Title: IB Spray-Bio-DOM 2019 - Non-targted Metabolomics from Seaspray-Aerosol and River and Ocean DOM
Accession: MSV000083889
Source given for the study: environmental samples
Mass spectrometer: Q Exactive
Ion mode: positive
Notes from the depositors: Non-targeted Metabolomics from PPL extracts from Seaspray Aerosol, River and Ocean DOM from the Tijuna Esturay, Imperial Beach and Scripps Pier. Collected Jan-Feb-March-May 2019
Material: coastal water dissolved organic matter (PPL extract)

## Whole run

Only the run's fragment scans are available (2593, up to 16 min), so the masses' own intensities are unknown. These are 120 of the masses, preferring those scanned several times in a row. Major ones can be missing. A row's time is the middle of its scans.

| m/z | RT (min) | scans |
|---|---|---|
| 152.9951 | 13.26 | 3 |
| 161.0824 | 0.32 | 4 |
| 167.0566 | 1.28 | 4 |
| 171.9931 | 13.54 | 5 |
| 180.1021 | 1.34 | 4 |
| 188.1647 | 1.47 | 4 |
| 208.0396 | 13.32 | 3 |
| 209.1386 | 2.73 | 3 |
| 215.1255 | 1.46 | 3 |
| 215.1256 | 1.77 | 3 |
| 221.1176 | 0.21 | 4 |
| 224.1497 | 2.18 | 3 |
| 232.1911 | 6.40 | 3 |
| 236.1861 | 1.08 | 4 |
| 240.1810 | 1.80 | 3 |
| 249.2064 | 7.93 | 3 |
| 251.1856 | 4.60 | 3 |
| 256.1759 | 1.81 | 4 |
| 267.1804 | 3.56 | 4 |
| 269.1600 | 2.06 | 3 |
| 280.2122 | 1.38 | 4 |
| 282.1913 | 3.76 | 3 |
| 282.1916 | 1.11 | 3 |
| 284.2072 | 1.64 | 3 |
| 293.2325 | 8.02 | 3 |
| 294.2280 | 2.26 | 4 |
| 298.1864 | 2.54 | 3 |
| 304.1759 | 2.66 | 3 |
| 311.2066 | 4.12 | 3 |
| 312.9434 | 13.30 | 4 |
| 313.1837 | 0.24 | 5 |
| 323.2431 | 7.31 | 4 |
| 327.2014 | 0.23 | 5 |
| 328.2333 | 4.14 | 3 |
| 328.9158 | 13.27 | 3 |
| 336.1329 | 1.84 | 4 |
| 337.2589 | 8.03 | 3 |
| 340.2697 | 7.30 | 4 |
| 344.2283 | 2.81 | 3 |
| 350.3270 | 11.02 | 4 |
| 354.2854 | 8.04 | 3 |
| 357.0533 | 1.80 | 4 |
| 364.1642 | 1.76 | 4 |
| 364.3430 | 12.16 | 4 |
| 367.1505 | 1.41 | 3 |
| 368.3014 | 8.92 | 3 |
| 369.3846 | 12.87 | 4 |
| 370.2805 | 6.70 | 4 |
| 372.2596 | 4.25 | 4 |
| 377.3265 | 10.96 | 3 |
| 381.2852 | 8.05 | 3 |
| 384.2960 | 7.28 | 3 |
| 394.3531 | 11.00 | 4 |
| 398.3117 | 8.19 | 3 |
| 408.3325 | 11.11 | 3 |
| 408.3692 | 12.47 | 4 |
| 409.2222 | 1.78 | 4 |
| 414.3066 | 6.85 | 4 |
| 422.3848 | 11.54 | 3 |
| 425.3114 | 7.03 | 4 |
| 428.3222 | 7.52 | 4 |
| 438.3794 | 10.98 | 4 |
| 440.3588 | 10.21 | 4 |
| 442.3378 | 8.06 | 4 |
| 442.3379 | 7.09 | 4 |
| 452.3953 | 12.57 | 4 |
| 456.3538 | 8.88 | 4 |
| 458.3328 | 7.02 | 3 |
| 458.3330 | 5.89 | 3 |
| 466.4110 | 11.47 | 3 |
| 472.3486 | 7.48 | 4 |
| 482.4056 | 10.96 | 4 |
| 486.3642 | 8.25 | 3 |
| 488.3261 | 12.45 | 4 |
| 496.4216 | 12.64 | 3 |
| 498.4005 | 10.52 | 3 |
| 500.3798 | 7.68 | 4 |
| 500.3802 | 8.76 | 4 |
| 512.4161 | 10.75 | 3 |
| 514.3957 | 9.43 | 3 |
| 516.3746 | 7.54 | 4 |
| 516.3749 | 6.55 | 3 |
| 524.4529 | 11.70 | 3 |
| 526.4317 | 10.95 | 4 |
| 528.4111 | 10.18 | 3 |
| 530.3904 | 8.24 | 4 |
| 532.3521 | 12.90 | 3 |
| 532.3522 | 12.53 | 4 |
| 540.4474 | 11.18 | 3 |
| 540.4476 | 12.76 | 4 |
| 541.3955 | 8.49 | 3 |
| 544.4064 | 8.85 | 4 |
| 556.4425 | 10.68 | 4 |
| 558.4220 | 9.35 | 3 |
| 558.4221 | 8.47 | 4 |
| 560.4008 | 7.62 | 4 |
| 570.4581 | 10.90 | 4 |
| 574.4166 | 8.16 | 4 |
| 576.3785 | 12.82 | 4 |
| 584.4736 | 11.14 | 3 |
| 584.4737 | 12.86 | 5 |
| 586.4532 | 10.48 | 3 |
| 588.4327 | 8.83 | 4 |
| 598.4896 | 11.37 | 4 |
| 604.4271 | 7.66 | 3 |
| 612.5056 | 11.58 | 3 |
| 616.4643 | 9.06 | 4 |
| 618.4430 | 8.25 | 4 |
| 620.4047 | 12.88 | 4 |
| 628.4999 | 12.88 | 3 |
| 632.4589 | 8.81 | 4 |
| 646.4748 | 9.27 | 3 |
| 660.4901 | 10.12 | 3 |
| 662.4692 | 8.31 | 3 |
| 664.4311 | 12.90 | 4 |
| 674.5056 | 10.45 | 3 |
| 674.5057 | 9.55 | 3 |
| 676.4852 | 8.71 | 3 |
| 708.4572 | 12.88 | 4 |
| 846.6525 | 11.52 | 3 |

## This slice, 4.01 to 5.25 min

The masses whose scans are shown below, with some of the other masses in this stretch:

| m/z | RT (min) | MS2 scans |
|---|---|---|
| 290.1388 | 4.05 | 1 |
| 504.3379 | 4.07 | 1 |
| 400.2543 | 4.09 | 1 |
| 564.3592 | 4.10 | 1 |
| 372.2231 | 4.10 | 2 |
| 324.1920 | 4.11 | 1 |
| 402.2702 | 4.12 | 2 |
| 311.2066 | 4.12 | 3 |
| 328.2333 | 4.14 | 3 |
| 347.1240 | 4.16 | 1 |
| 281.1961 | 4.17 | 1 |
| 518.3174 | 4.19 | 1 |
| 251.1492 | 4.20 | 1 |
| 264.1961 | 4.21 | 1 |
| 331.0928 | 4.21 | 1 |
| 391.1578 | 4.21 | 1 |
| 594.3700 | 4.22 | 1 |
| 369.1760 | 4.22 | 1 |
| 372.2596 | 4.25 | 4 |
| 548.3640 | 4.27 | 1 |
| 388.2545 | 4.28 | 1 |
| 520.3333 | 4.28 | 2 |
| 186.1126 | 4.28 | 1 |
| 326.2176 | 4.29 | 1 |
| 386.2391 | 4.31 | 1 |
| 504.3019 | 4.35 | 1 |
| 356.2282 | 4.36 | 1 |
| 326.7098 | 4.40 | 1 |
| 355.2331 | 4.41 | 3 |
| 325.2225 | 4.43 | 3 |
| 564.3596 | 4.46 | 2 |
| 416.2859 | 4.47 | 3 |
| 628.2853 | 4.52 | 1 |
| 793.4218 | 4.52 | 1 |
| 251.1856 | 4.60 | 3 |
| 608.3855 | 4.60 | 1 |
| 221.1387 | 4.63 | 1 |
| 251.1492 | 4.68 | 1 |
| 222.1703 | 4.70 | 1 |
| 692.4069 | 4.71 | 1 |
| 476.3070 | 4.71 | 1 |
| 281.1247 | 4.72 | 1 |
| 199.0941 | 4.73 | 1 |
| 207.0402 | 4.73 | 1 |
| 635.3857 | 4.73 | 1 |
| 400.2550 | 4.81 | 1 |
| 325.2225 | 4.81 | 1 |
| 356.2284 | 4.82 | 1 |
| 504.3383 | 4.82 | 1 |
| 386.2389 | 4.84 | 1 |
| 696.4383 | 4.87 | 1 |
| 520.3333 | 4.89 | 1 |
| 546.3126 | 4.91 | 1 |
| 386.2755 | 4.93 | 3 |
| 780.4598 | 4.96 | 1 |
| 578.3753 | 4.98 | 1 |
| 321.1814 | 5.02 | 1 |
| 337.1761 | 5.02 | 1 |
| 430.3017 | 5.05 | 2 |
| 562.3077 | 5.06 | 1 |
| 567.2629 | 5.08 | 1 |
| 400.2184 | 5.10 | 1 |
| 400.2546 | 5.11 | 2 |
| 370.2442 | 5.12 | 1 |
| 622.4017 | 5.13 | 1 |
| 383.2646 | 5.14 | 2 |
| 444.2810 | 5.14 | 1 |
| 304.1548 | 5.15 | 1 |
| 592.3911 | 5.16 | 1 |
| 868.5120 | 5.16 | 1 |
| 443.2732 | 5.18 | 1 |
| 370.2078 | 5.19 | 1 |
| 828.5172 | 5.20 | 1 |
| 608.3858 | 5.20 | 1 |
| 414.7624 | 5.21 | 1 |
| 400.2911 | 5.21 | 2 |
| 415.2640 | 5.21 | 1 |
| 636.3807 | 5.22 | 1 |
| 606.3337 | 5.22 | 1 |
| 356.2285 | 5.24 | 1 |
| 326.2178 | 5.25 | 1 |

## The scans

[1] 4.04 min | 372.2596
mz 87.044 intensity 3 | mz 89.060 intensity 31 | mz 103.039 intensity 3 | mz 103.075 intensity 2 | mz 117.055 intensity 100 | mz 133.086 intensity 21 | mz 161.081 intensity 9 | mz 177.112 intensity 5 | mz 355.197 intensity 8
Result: C16H38NO8+; most likely C16H34O8 as [M+NH4]+. No structure assigned. (p = 0.89).
Annotated peaks: 89.060 C4H9O2+ | 117.055 C5H9O3+ | 161.081 C7H13O4+ | 177.112 C8H17O4+

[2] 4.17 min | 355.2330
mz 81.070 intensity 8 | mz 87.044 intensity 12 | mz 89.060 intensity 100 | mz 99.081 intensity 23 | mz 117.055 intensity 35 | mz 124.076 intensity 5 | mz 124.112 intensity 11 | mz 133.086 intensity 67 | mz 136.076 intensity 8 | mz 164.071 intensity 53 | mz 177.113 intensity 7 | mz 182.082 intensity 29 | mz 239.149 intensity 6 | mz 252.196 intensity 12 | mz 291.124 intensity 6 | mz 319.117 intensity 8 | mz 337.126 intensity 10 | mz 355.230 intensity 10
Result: C16H35O8+; most likely C16H34O8 as [M+H]+. No structure assigned. (p = 0.78).
Annotated peaks: 81.070 C6H9+ | 87.044 C4H7O2+ | 89.060 C4H9O2+ | 99.081 C6H11O+ | 117.055 C5H9O3+ | 177.113 C8H17O4+ | 239.149 C10H23O6+ | 355.230 precursor

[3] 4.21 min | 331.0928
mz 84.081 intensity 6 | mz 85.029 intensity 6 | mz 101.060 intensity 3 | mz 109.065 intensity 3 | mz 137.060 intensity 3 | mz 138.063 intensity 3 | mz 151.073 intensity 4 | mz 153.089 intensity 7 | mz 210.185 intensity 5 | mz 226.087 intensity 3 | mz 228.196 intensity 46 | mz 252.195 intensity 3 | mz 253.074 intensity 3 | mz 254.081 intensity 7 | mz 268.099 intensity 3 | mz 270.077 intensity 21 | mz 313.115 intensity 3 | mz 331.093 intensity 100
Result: Tentative composition C16H15N2O6+.

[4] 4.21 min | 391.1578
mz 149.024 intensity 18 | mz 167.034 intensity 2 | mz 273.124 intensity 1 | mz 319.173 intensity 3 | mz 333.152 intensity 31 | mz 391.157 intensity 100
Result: C15H28NaO10+; most likely C15H28O10 as [M+Na]+. No structure assigned. This scan alone may not settle the call. (p = 0.70).
Annotated peaks: 149.024 C8H5O3+ | 167.034 C8H7O4+ | 319.173 C13H28NaO7+ | 333.152 C13H26NaO8+ | 391.157 precursor
Candidates for C15H28O10 [M+Na]+, with the chance of each: 28% COC(=O)COCCOCCOCCOCCOCCOCC(=O)O | 72% none of these

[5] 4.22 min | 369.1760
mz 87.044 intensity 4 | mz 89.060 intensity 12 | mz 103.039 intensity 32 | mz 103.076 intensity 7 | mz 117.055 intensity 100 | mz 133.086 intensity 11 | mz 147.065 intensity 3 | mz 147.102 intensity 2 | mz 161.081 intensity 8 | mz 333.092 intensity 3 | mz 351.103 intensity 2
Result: Appears at about the same time as scan 4, and together they fit one molecule, C15H28O10, as [M+Na]+ there and [M+H]+ here. [M+H]+ of C15H28O10; best candidate, uncertain: COC(=O)COCCOCCOCCOCCOCCOCC(=O)O. (p = 0.64). Class: Carboxylic acids and derivatives.
Annotated peaks: 87.044 C4H7O2+ | 89.060 C4H9O2+ | 103.039 C4H7O3+ | 103.076 C5H11O2+ | 117.055 C5H9O3+ | 161.081 C7H13O4+
Candidates for C15H28O10 [M+H]+, with the chance of each: 64% COC(=O)COCCOCCOCCOCCOCCOCC(=O)O | 36% none of these

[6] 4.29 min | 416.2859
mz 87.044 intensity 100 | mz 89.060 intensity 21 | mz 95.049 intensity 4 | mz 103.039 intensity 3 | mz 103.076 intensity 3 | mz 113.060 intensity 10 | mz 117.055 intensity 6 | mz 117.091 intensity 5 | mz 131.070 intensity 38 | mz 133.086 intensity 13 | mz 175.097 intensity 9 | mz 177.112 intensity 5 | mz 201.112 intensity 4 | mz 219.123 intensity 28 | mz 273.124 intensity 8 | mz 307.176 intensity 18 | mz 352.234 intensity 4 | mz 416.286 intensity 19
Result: Tentative composition C18H42NO9+. (p = 0.56).
Annotated peaks: 87.044 C4H7O2+ | 89.060 C4H9O2+ | 95.049 C6H7O+ | 113.060 C6H9O2+ | 117.055 C5H9O3+ | 117.091 C6H13O2+ | 131.070 C6H11O3+ | 175.097 C8H15O4+ | 177.112 C8H17O4+ | 201.112 C10H17O4+ | 219.123 C10H19O5+ | 416.286 precursor
Candidates for C18H38O9 [M+NH4]+, with the chance of each: 12% CCOC(COCCOCCOCCOCCOCCOCCO)OCC (in silico) | 88% none of these

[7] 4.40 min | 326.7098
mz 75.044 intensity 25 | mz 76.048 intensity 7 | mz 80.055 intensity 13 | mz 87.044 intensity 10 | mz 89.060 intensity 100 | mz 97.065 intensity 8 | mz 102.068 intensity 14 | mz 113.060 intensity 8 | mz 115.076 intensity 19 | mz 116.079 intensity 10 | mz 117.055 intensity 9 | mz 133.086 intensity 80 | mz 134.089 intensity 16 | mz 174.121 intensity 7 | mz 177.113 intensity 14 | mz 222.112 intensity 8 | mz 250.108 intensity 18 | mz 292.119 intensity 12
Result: Low-mass fragments fit 117.055 C5H9O3+, 115.076 C6H11O2+, 113.060 C6H9O2+, 97.065 C6H9O+, 89.060 C4H9O2+, 87.044 C4H7O2+, 75.044 C3H7O2+. Commonly read as 89.060 (polyethylene glycol unit), though other structures fit.

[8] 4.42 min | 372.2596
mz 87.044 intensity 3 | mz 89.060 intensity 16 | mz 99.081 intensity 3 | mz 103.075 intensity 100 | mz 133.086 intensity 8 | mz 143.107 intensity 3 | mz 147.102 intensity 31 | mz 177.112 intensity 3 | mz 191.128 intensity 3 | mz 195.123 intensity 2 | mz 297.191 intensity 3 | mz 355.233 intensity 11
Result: Likely COCCOCCOCCOCCOCCOCCOCCOC (C16H34O8, [M+NH4]+). (p = 0.79). Class: Organooxygen compounds.
Annotated peaks: 89.060 C4H9O2+ | 103.075 C5H11O2+ | 147.102 C7H15O3+ | 355.233 C16H35O8+
Candidates for C16H34O8 [M+NH4]+, with the chance of each: 79% COCCOCCOCCOCCOCCOCCOCCOC | 21% none of these

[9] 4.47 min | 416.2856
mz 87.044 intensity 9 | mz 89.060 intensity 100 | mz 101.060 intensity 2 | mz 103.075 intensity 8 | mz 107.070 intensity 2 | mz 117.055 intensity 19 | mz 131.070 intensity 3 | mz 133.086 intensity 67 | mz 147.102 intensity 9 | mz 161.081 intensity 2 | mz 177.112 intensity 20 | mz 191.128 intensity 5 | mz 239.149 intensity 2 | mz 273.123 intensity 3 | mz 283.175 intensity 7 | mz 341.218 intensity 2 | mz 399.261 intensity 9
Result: C18H42NO9+; most likely C18H38O9 as [M+NH4]+. No structure assigned. (p = 0.79). Class: Organooxygen compounds.
Annotated peaks: 87.044 C4H7O2+ | 89.060 C4H9O2+ | 103.075 C5H11O2+ | 117.055 C5H9O3+ | 147.102 C7H15O3+ | 177.112 C8H17O4+ | 191.128 C9H19O4+ | 283.175 C12H27O7+
Candidates for C18H38O9 [M+NH4]+, with the chance of each: 41% 3,6,9,12,15,18,21,24-octaoxahexacosan-1-ol, CCOCCOCCOCCOCCOCCOCCOCCOCCO | 59% none of these

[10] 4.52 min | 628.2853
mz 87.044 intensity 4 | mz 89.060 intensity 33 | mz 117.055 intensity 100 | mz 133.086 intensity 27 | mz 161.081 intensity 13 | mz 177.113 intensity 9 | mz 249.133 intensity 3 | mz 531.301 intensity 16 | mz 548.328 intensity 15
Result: Mass differences fit SO3 to 548.328. Low-mass fragments fit 161.081 C7H13O4+, 117.055 C5H9O3+, 89.060 C4H9O2+. Commonly read as 89.060 (polyethylene glycol unit), though other structures fit.

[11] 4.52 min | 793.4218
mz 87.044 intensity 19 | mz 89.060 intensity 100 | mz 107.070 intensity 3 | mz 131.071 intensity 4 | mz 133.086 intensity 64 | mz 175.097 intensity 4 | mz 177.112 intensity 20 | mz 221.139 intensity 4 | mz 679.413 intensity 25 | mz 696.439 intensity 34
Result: Low-mass fragments fit 89.060 C4H9O2+, 87.044 C4H7O2+. Commonly read as 89.060 (polyethylene glycol unit), though other structures fit.

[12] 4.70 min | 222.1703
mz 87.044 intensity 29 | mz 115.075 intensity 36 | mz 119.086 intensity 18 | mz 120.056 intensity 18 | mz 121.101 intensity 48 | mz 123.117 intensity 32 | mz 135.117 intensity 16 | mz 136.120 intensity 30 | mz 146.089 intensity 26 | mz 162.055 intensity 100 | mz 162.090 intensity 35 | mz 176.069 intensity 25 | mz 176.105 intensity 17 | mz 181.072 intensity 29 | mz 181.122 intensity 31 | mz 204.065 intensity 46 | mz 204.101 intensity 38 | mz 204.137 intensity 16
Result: Ion formula C10H24NO4+; adduct and structure open. This scan alone may not settle the call.

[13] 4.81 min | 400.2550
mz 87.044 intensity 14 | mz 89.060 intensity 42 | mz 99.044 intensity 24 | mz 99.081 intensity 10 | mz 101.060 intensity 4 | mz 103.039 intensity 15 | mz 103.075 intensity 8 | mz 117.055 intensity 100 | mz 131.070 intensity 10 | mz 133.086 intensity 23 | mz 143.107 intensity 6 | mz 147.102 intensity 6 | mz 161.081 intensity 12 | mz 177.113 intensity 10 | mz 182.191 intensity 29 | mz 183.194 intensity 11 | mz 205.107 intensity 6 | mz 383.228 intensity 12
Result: Tentative composition C17H38NO9+. (p = 0.88).
Annotated peaks: 87.044 C4H7O2+ | 89.060 C4H9O2+ | 99.044 C5H7O2+ | 99.081 C6H11O+ | 101.060 C5H9O2+ | 103.039 C4H7O3+ | 103.075 C5H11O2+ | 117.055 C5H9O3+ | 131.070 C6H11O3+ | 143.107 C8H15O2+ | 147.102 C7H15O3+ | 161.081 C7H13O4+ | 177.113 C8H17O4+ | 182.191 C12H24N+ | 205.107 C9H17O5+ | 383.228 C17H35O9+

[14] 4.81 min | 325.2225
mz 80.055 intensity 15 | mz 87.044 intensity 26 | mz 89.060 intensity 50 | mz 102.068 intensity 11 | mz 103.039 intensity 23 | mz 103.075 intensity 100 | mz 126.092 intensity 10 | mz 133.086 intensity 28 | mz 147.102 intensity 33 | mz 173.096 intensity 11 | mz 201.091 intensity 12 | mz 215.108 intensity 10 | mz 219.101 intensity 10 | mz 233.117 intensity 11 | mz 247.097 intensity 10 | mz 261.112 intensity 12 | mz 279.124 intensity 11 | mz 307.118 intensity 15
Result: C15H33O7+; most likely C15H32O7 as [M+H]+. No structure assigned. (p = 0.86). Class: Organooxygen compounds.
Annotated peaks: 87.044 C4H7O2+ | 89.060 C4H9O2+ | 103.039 C4H7O3+ | 103.075 C5H11O2+ | 147.102 C7H15O3+ | 173.096 C12H13O+
Candidates for C15H32O7 [M+H]+, with the chance of each: 20% CCOCCOCCOCCOCCOCCOCCOC | 80% none of these

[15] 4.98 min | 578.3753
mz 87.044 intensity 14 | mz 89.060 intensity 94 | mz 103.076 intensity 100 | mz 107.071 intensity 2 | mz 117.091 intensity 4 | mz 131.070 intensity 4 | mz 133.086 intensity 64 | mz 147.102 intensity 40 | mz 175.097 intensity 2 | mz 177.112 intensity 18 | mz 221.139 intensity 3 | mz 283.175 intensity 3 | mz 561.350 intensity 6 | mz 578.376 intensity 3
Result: Likely COCCOCCOCCOCCOCCOCCOCCOCCOCCOCCOCCOCCO (C25H52O13, [M+NH4]+). (p = 0.70). Class: Organooxygen compounds.
Annotated peaks: 87.044 C4H7O2+ | 89.060 C4H9O2+ | 103.076 C5H11O2+ | 117.091 C6H13O2+ | 131.070 C6H11O3+ | 147.102 C7H15O3+ | 177.112 C8H17O4+ | 561.350 C25H53O13+ | 578.376 precursor
Candidates for C25H52O13 [M+NH4]+, with the chance of each: 70% COCCOCCOCCOCCOCCOCCOCCOCCOCCOCCOCCOCCO | 30% none of these

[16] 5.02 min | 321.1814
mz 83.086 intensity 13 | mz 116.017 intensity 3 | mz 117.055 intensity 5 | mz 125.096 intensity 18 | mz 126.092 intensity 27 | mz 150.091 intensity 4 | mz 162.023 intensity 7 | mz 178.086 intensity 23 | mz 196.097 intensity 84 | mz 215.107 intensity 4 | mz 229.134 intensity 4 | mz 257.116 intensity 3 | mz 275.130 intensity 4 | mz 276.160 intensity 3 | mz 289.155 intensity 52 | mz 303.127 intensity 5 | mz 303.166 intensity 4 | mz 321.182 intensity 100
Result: Tentative composition C17H25N2O4+. (p = 0.67).
Annotated peaks: 83.086 C6H11+ | 117.055 C5H9O3+ | 125.096 C8H13O+ | 126.092 C7H12NO+ | 150.091 C9H12NO+ | 178.086 C10H12NO2+ | 196.097 C10H14NO3+ | 215.107 C14H15O2+ | 229.134 C14H17N2O+ | 289.155 C16H21N2O3+ | 321.182 precursor

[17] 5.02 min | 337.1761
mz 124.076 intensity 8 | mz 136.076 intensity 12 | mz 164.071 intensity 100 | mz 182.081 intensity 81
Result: C17H25N2O5+; most likely C17H24N2O5 as [M+H]+. No structure assigned. This scan alone may not settle the call. (p = 0.76).
Annotated peaks: 124.076 C7H10NO+ | 136.076 C8H10NO+ | 164.071 C9H10NO2+ | 182.081 C9H12NO3+

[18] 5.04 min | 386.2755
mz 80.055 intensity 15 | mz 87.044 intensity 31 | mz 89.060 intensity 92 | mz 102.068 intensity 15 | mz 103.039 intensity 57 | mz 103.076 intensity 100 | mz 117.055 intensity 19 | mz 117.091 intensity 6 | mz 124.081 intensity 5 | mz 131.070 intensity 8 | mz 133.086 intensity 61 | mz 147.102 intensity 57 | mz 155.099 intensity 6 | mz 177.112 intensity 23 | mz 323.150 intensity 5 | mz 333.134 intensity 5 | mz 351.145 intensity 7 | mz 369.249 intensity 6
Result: C17H40NO8+; most likely C17H36O8 as [M+NH4]+. No structure assigned. (p = 0.90). Class: Organooxygen compounds.
Annotated peaks: 87.044 C4H7O2+ | 89.060 C4H9O2+ | 103.039 C4H7O3+ | 103.076 C5H11O2+ | 117.055 C5H9O3+ | 117.091 C6H13O2+ | 131.070 C6H11O3+ | 147.102 C7H15O3+ | 177.112 C8H17O4+ | 369.249 C17H37O8+
Candidates for C17H36O8 [M+NH4]+, with the chance of each: 7% 1,3-bis[2-[2-(2-methoxyethoxy)ethoxy]ethoxy]propane, COCCOCCOCCOCCCOCCOCCOCCOC | 7% CCOCCOCCOCCOCCOCCOCCOCCOC | 86% none of these

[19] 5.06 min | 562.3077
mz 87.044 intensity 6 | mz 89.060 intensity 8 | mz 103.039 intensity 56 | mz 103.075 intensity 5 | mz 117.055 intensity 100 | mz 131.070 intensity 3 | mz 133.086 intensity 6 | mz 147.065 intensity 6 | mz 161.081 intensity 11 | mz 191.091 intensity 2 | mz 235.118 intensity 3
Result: [M+NH4]+ of C23H44O14; best candidate, uncertain: COC(=O)COCCOCCOCCOCCOCCOCCOCCOCCOCCOCC(=O)O. (p = 0.63).
Annotated peaks: 87.044 C4H7O2+ | 89.060 C4H9O2+ | 103.039 C4H7O3+ | 103.075 C5H11O2+ | 117.055 C5H9O3+ | 147.065 C6H11O4+ | 161.081 C7H13O4+
Candidates for C23H44O14 [M+NH4]+, with the chance of each: 63% COC(=O)COCCOCCOCCOCCOCCOCCOCCOCCOCCOCC(=O)O | 37% none of these

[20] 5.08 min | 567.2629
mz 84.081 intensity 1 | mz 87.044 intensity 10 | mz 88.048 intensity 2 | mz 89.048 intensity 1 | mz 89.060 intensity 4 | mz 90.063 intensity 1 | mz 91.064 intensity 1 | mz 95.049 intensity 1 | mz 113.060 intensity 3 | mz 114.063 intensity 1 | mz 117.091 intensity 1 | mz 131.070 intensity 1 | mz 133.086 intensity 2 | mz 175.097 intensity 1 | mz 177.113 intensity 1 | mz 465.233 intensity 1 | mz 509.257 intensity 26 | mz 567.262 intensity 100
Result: Appears at about the same time as scan 19, and the two masses fit one molecule, C23H44O14, as [M+NH4]+ there and [M+Na]+ here. [M+Na]+ of C23H44O14; best candidate, uncertain: COC(=O)COCCOCCOCCOCCOCCOCCOCCOCCOCCOCC(=O)O. (p = 0.58). Class: Carboxylic acids and derivatives. Another ion of the same compound would help confirm this.
Annotated peaks: 87.044 C4H7O2+ | 89.060 C4H9O2+ | 95.049 C6H7O+ | 113.060 C6H9O2+ | 509.257 C21H42NaO12+ | 567.262 precursor

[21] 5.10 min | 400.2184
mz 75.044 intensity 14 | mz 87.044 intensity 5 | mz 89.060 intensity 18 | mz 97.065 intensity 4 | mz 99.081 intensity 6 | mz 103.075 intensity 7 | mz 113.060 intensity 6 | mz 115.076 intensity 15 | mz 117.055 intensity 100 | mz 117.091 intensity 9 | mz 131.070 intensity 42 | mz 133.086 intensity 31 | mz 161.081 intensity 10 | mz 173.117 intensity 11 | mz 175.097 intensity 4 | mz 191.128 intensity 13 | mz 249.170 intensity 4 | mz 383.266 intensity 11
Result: C16H34NO10+; most likely C16H30O10 as [M+NH4]+. No structure assigned. (p = 0.72).
Annotated peaks: 75.044 C3H7O2+ | 87.044 C4H7O2+ | 89.060 C4H9O2+ | 97.065 C6H9O+ | 99.081 C6H11O+ | 103.075 C5H11O2+ | 113.060 C6H9O2+ | 115.076 C6H11O2+ | 117.055 C5H9O3+ | 117.091 C6H13O2+ | 131.070 C6H11O3+ | 161.081 C7H13O4+ | 173.117 C9H17O3+ | 175.097 C8H15O4+ | 191.128 C9H19O4+ | 249.170 C12H25O5+

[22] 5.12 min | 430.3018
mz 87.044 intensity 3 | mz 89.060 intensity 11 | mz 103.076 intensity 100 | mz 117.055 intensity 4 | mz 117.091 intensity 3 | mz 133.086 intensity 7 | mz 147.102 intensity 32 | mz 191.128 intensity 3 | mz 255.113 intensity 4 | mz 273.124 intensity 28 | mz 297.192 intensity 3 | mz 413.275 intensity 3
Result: C19H44NO9+; most likely C19H40O9 as [M+NH4]+. No structure assigned. (p = 0.87). Class: Organooxygen compounds.
Annotated peaks: 89.060 C4H9O2+ | 103.076 C5H11O2+ | 117.055 C5H9O3+ | 147.102 C7H15O3+
Candidates for C19H40O9 [M+NH4]+, with the chance of each: 6% CCOCCOCCOCCOCCOCCOCCOCCOCCOC (in silico) | 4% COCCOCCOCCOCCOCCOCCOCC(C)OCC(C)O (in silico) | 90% none of these

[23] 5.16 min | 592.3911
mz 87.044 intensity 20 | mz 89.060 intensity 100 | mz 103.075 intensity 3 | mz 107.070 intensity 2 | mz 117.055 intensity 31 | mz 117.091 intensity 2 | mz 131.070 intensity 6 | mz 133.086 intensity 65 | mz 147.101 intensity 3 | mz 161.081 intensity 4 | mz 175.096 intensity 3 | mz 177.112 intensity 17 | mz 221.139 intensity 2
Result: Tentatively OCCOCCOCCOCCOCCOCCCCOCCOCCOCCOCCOCCOCCO or a related isomer (C26H54O13, [M+NH4]+). (p = 0.51).
Annotated peaks: 87.044 C4H7O2+ | 89.060 C4H9O2+ | 117.055 C5H9O3+ | 131.070 C6H11O3+ | 177.112 C8H17O4+

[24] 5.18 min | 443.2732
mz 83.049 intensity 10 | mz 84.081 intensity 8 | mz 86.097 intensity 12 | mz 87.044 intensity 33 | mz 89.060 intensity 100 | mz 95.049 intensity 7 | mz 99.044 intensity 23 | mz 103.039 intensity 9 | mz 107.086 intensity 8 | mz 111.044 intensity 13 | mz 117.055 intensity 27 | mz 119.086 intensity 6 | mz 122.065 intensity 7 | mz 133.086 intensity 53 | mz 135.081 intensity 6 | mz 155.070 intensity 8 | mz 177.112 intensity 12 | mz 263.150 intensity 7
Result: Low-mass fragments fit 155.070 C8H11O3+, 135.081 C9H11O+, 119.086 C9H11+, 117.055 C5H9O3+, 111.044 C6H7O2+, 107.086 C8H11+, 103.039 C4H7O3+, 99.044 C5H7O2+, 95.049 C6H7O+, 89.060 C4H9O2+, 87.044 C4H7O2+, 86.097 C5H12N+, 84.081 C5H10N+, 83.049 C5H7O+. Commonly read as 89.060 (polyethylene glycol unit), though other structures fit.

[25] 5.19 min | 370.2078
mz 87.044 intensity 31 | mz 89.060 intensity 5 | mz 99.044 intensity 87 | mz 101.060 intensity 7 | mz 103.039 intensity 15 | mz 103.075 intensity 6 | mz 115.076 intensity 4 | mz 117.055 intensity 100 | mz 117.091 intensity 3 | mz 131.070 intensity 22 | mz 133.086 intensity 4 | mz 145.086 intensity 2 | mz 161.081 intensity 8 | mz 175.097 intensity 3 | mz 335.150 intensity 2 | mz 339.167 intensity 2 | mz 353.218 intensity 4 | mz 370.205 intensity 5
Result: Tentatively COC(=O)CCOCCOCCOCCOCCOCCC(=O)O or a related isomer (C15H28O9, [M+NH4]+). (p = 0.50). Class: Carboxylic acids and derivatives.
Annotated peaks: 87.044 C4H7O2+ | 89.060 C4H9O2+ | 99.044 C5H7O2+ | 101.060 C5H9O2+ | 103.039 C4H7O3+ | 103.075 C5H11O2+ | 117.055 C5H9O3+ | 131.070 C6H11O3+ | 161.081 C7H13O4+ | 370.205 precursor
Candidates for C15H28O9 [M+NH4]+, with the chance of each: 36% COC(=O)CCOCCOCCOCCOCCOCCC(=O)O | 16% COC(=O)CCOCCOCCOCCOCCOCC(=O)OC | 48% none of these

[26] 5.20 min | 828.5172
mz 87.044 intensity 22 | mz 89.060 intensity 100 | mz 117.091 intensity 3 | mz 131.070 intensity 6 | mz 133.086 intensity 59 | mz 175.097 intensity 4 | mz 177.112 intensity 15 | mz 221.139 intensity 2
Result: Likely OCCOCCOCCOCCOCCOCCOCCOCCOCCOCCOCCOCCOCCOCCOCCOCCOCCOCCO (C36H74O19, [M+NH4]+). (p = 0.70).
Annotated peaks: 87.044 C4H7O2+ | 89.060 C4H9O2+ | 131.070 C6H11O3+ | 177.112 C8H17O4+
Candidates for C36H74O19 [M+NH4]+, with the chance of each: 70% OCCOCCOCCOCCOCCOCCOCCOCCOCCOCCOCCOCCOCCOCCOCCOCCOCCOCCO | 30% none of these

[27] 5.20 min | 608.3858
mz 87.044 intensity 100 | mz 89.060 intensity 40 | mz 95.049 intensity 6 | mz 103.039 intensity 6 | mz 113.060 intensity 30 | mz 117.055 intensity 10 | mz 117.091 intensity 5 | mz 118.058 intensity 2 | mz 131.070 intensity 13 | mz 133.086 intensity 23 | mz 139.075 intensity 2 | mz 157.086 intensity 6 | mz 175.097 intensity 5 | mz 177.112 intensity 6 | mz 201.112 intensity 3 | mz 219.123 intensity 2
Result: Likely HO-PEG13-OH, OCCOCCOCCOCCOCCOCCOCCOCCOCCOCCOCCOCCOCCO (C26H54O14, [M+NH4]+). (p = 0.79). Class: Organooxygen compounds.
Annotated peaks: 87.044 C4H7O2+ | 89.060 C4H9O2+ | 95.049 C6H7O+ | 103.039 C4H7O3+ | 113.060 C6H9O2+ | 117.055 C5H9O3+ | 117.091 C6H13O2+ | 131.070 C6H11O3+ | 157.086 C8H13O3+ | 175.097 C8H15O4+ | 177.112 C8H17O4+
Candidates for C26H54O14 [M+NH4]+, with the chance of each: 79% HO-PEG13-OH, OCCOCCOCCOCCOCCOCCOCCOCCOCCOCCOCCOCCOCCO | 21% none of these

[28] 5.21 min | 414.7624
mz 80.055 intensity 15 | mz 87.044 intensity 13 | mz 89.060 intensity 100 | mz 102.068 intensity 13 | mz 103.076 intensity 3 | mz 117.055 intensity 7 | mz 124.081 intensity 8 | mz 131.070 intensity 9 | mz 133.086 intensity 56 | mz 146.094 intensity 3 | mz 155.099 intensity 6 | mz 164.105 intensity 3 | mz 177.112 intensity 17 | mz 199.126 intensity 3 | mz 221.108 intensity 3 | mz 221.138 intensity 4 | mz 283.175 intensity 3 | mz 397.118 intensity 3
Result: Low-mass fragments fit 131.070 C6H11O3+, 117.055 C5H9O3+, 89.060 C4H9O2+, 87.044 C4H7O2+. Commonly read as 89.060 (polyethylene glycol unit), though other structures fit.

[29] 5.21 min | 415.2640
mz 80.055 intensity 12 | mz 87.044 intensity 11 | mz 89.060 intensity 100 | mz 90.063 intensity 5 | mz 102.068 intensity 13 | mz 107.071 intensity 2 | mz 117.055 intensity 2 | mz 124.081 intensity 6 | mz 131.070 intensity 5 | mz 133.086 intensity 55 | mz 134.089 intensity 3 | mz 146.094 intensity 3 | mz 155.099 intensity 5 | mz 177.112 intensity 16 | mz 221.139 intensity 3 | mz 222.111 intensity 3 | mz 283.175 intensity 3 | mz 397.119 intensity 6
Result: Low-mass fragments fit 89.060 C4H9O2+, 87.044 C4H7O2+. Commonly read as 89.060 (polyethylene glycol unit), though other structures fit.

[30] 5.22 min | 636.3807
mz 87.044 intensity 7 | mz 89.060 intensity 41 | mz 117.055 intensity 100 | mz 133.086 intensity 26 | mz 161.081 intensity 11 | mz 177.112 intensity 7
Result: Likely COC(=O)COCCOCCOCCOCCOCCOCCOCCOCCOCCOCCOCCOCCO (C27H54O15, [M+NH4]+). (p = 0.74). Class: Carboxylic acids and derivatives.
Annotated peaks: 87.044 C4H7O2+ | 89.060 C4H9O2+ | 117.055 C5H9O3+ | 161.081 C7H13O4+ | 177.112 C8H17O4+
Candidates for C27H54O15 [M+NH4]+, with the chance of each: 74% COC(=O)COCCOCCOCCOCCOCCOCCOCCOCCOCCOCCOCCOCCO | 6% O=C(O)CCOCCOCCOCCOCCOCCOCCOCCOCCOCCOCCOCCOCCO | 20% none of these

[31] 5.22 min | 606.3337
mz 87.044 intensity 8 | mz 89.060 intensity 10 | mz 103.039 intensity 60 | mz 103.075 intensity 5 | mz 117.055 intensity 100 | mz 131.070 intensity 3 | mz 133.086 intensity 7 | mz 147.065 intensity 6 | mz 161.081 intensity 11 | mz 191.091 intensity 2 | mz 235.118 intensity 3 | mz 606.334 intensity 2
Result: Likely COC(=O)COCCOCCOCCOCCOCCOCCOCCOCCOCCOCCOCC(=O)O (C25H48O15, [M+NH4]+). (p = 0.71). Class: Carboxylic acids and derivatives.
Annotated peaks: 87.044 C4H7O2+ | 89.060 C4H9O2+ | 103.039 C4H7O3+ | 103.075 C5H11O2+ | 117.055 C5H9O3+ | 147.065 C6H11O4+ | 161.081 C7H13O4+ | 606.334 precursor
Candidates for C25H48O15 [M+NH4]+, with the chance of each: 71% COC(=O)COCCOCCOCCOCCOCCOCCOCCOCCOCCOCCOCC(=O)O | 29% none of these

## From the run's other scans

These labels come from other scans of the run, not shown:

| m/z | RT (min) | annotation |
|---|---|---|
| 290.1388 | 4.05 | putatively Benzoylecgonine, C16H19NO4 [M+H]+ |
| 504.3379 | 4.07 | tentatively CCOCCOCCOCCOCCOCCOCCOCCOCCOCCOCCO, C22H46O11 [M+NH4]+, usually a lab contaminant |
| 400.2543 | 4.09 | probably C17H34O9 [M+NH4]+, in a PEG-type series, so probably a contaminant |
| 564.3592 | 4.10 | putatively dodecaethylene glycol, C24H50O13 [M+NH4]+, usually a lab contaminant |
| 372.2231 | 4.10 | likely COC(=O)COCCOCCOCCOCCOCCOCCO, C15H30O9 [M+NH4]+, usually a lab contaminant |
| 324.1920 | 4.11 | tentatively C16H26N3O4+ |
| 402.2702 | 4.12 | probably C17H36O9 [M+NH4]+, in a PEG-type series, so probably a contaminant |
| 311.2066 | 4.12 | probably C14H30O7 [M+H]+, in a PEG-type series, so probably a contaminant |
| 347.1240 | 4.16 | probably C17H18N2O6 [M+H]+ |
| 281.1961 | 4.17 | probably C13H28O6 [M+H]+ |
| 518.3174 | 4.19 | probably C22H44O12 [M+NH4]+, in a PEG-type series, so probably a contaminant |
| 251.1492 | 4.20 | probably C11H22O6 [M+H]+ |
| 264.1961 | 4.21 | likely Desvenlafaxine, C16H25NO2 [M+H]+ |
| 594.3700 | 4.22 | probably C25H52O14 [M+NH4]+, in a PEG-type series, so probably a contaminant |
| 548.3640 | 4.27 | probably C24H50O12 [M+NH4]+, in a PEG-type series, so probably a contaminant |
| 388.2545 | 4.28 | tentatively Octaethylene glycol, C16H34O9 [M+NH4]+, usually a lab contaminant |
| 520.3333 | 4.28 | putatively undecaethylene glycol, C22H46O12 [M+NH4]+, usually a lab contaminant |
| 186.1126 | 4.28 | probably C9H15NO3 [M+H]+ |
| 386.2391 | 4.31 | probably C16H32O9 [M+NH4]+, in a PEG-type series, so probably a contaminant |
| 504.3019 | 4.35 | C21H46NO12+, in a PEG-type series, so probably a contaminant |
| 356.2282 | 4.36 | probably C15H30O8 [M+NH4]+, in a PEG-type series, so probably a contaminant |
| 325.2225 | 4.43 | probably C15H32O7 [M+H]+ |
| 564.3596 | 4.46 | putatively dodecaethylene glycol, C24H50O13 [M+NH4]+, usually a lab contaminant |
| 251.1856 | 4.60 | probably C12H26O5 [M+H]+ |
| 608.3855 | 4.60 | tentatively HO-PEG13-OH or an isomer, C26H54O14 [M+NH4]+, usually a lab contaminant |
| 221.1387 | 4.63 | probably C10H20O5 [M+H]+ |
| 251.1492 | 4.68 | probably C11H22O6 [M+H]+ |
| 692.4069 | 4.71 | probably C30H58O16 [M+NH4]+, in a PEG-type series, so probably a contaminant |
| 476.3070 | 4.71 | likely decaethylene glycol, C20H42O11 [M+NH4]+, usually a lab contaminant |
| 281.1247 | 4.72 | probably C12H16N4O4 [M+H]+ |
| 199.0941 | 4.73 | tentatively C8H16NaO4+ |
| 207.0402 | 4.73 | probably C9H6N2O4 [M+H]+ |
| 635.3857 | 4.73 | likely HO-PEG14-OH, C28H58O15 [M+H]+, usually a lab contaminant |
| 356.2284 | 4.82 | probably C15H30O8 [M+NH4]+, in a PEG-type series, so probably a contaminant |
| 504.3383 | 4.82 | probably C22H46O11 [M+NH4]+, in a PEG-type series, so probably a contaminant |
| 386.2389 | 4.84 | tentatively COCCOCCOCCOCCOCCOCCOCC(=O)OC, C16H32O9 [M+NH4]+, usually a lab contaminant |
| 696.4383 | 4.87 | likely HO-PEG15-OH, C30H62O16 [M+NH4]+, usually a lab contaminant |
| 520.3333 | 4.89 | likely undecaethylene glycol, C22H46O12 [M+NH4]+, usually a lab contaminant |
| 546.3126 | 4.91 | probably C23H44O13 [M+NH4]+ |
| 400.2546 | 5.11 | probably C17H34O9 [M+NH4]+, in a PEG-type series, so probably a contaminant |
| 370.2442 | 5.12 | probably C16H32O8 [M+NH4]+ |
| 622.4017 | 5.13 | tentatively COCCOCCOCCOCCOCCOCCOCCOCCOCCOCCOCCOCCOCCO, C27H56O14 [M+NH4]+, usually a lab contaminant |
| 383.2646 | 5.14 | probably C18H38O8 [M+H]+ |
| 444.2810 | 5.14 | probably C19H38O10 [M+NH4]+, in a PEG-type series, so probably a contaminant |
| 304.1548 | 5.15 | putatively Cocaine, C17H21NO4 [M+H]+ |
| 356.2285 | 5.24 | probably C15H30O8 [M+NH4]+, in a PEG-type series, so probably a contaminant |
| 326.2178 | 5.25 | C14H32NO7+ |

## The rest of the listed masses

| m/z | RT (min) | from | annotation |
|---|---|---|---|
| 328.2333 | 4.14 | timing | probably [M+NH4]+ of the molecule that gives 311.2066 (C14H30O7), in a PEG-type series, so probably a contaminant |
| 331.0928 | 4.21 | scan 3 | tentatively C16H15N2O6+ |
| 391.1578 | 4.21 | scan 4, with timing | probably [M+Na]+ of the molecule that gives 369.1760 (tentatively COC(=O)COCCOCCOCCOCCOCCOCC(=O)O), usually a lab contaminant |
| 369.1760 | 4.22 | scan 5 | tentatively COC(=O)COCCOCCOCCOCCOCCOCC(=O)O, C15H28O10 [M+H]+, usually a lab contaminant |
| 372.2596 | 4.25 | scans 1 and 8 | likely COCCOCCOCCOCCOCCOCCOCCOC, C16H34O8 [M+NH4]+, usually a lab contaminant |
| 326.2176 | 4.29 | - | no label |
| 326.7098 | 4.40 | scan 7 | no label |
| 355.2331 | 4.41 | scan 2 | probably C16H34O8 [M+H]+, in a PEG-type series, so probably a contaminant |
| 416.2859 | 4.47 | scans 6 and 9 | probably C18H38O9 [M+NH4]+, in a PEG-type series, so probably a contaminant |
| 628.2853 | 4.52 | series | likely a PEG-type polymer or detergent, one of a series with steps of C2H4O |
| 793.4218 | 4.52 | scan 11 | no label |
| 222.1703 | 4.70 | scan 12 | probably C10H24NO4+ |
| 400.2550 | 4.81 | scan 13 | tentatively C17H38NO9+, in a PEG-type series, so probably a contaminant |
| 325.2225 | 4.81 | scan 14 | probably C15H32O7 [M+H]+ |
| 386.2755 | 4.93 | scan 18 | probably C17H36O8 [M+NH4]+, in a PEG-type series, so probably a contaminant |
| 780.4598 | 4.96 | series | likely a PEG-type polymer or detergent, one of a series with steps of C2H4O |
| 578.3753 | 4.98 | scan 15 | likely COCCOCCOCCOCCOCCOCCOCCOCCOCCOCCOCCOCCO, C25H52O13 [M+NH4]+, usually a lab contaminant |
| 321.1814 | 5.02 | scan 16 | tentatively C17H25N2O4+ |
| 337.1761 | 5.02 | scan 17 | probably C17H24N2O5 [M+H]+ |
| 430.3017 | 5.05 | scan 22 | probably C19H40O9 [M+NH4]+, in a PEG-type series, so probably a contaminant |
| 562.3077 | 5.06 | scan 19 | tentatively COC(=O)COCCOCCOCCOCCOCCOCCOCCOCCOCCOCC(=O)O, C23H44O14 [M+NH4]+, usually a lab contaminant |
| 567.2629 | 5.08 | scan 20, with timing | probably [M+Na]+ of the molecule that gives 562.3077 (tentatively COC(=O)COCCOCCOCCOCCOCCOCCOCCOCCOCCOCC(=O)O), usually a lab contaminant |
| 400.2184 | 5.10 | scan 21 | probably C16H30O10 [M+NH4]+ |
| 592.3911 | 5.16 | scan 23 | tentatively OCCOCCOCCOCCOCCOCCCCOCCOCCOCCOCCOCCOCCO or an isomer, C26H54O13 [M+NH4]+, usually a lab contaminant |
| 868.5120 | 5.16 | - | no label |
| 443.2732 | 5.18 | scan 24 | no label |
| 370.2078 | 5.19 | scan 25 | tentatively COC(=O)CCOCCOCCOCCOCCOCCC(=O)O or an isomer, C15H28O9 [M+NH4]+, usually a lab contaminant |
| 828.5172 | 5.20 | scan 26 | likely OCCOCCOCCOCCOCCOCCOCCOCCOCCOCCOCCOCCOCCOCCOCCOCCOCCOCCO, C36H74O19 [M+NH4]+, usually a lab contaminant |
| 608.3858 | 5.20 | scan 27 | likely HO-PEG13-OH, C26H54O14 [M+NH4]+, usually a lab contaminant |
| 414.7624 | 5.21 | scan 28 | no label |
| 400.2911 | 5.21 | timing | probably [M+NH4]+ of the molecule that gives 383.2646 (C18H38O8) |
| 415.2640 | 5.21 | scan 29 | no label |
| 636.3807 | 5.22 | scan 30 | likely COC(=O)COCCOCCOCCOCCOCCOCCOCCOCCOCCOCCOCCOCCO, C27H54O15 [M+NH4]+, usually a lab contaminant |
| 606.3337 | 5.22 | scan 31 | likely COC(=O)COCCOCCOCCOCCOCCOCCOCCOCCOCCOCCOCC(=O)O, C25H48O15 [M+NH4]+, usually a lab contaminant |

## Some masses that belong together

- At 4.12 min, 2 masses probably come from one molecule, C14H30O7, in a PEG-type series, so probably a contaminant: 311.2066 [M+H]+ and 328.2333 [M+NH4]+.
- At 4.22 min, 2 masses probably come from one molecule, tentatively COC(=O)COCCOCCOCCOCCOCCOCC(=O)O (C15H28O10), usually a lab contaminant: 369.1760 [M+H]+ and 391.1578 [M+Na]+.
- At 5.06 min, 2 masses probably come from one molecule, tentatively COC(=O)COCCOCCOCCOCCOCCOCCOCCOCCOCCOCC(=O)O (C23H44O14), usually a lab contaminant: 562.3077 [M+NH4]+ and 567.2629 [M+Na]+.
- At 5.14 min, 2 masses probably come from one molecule, C18H38O8: 383.2646 [M+H]+ and 400.2911 [M+NH4]+.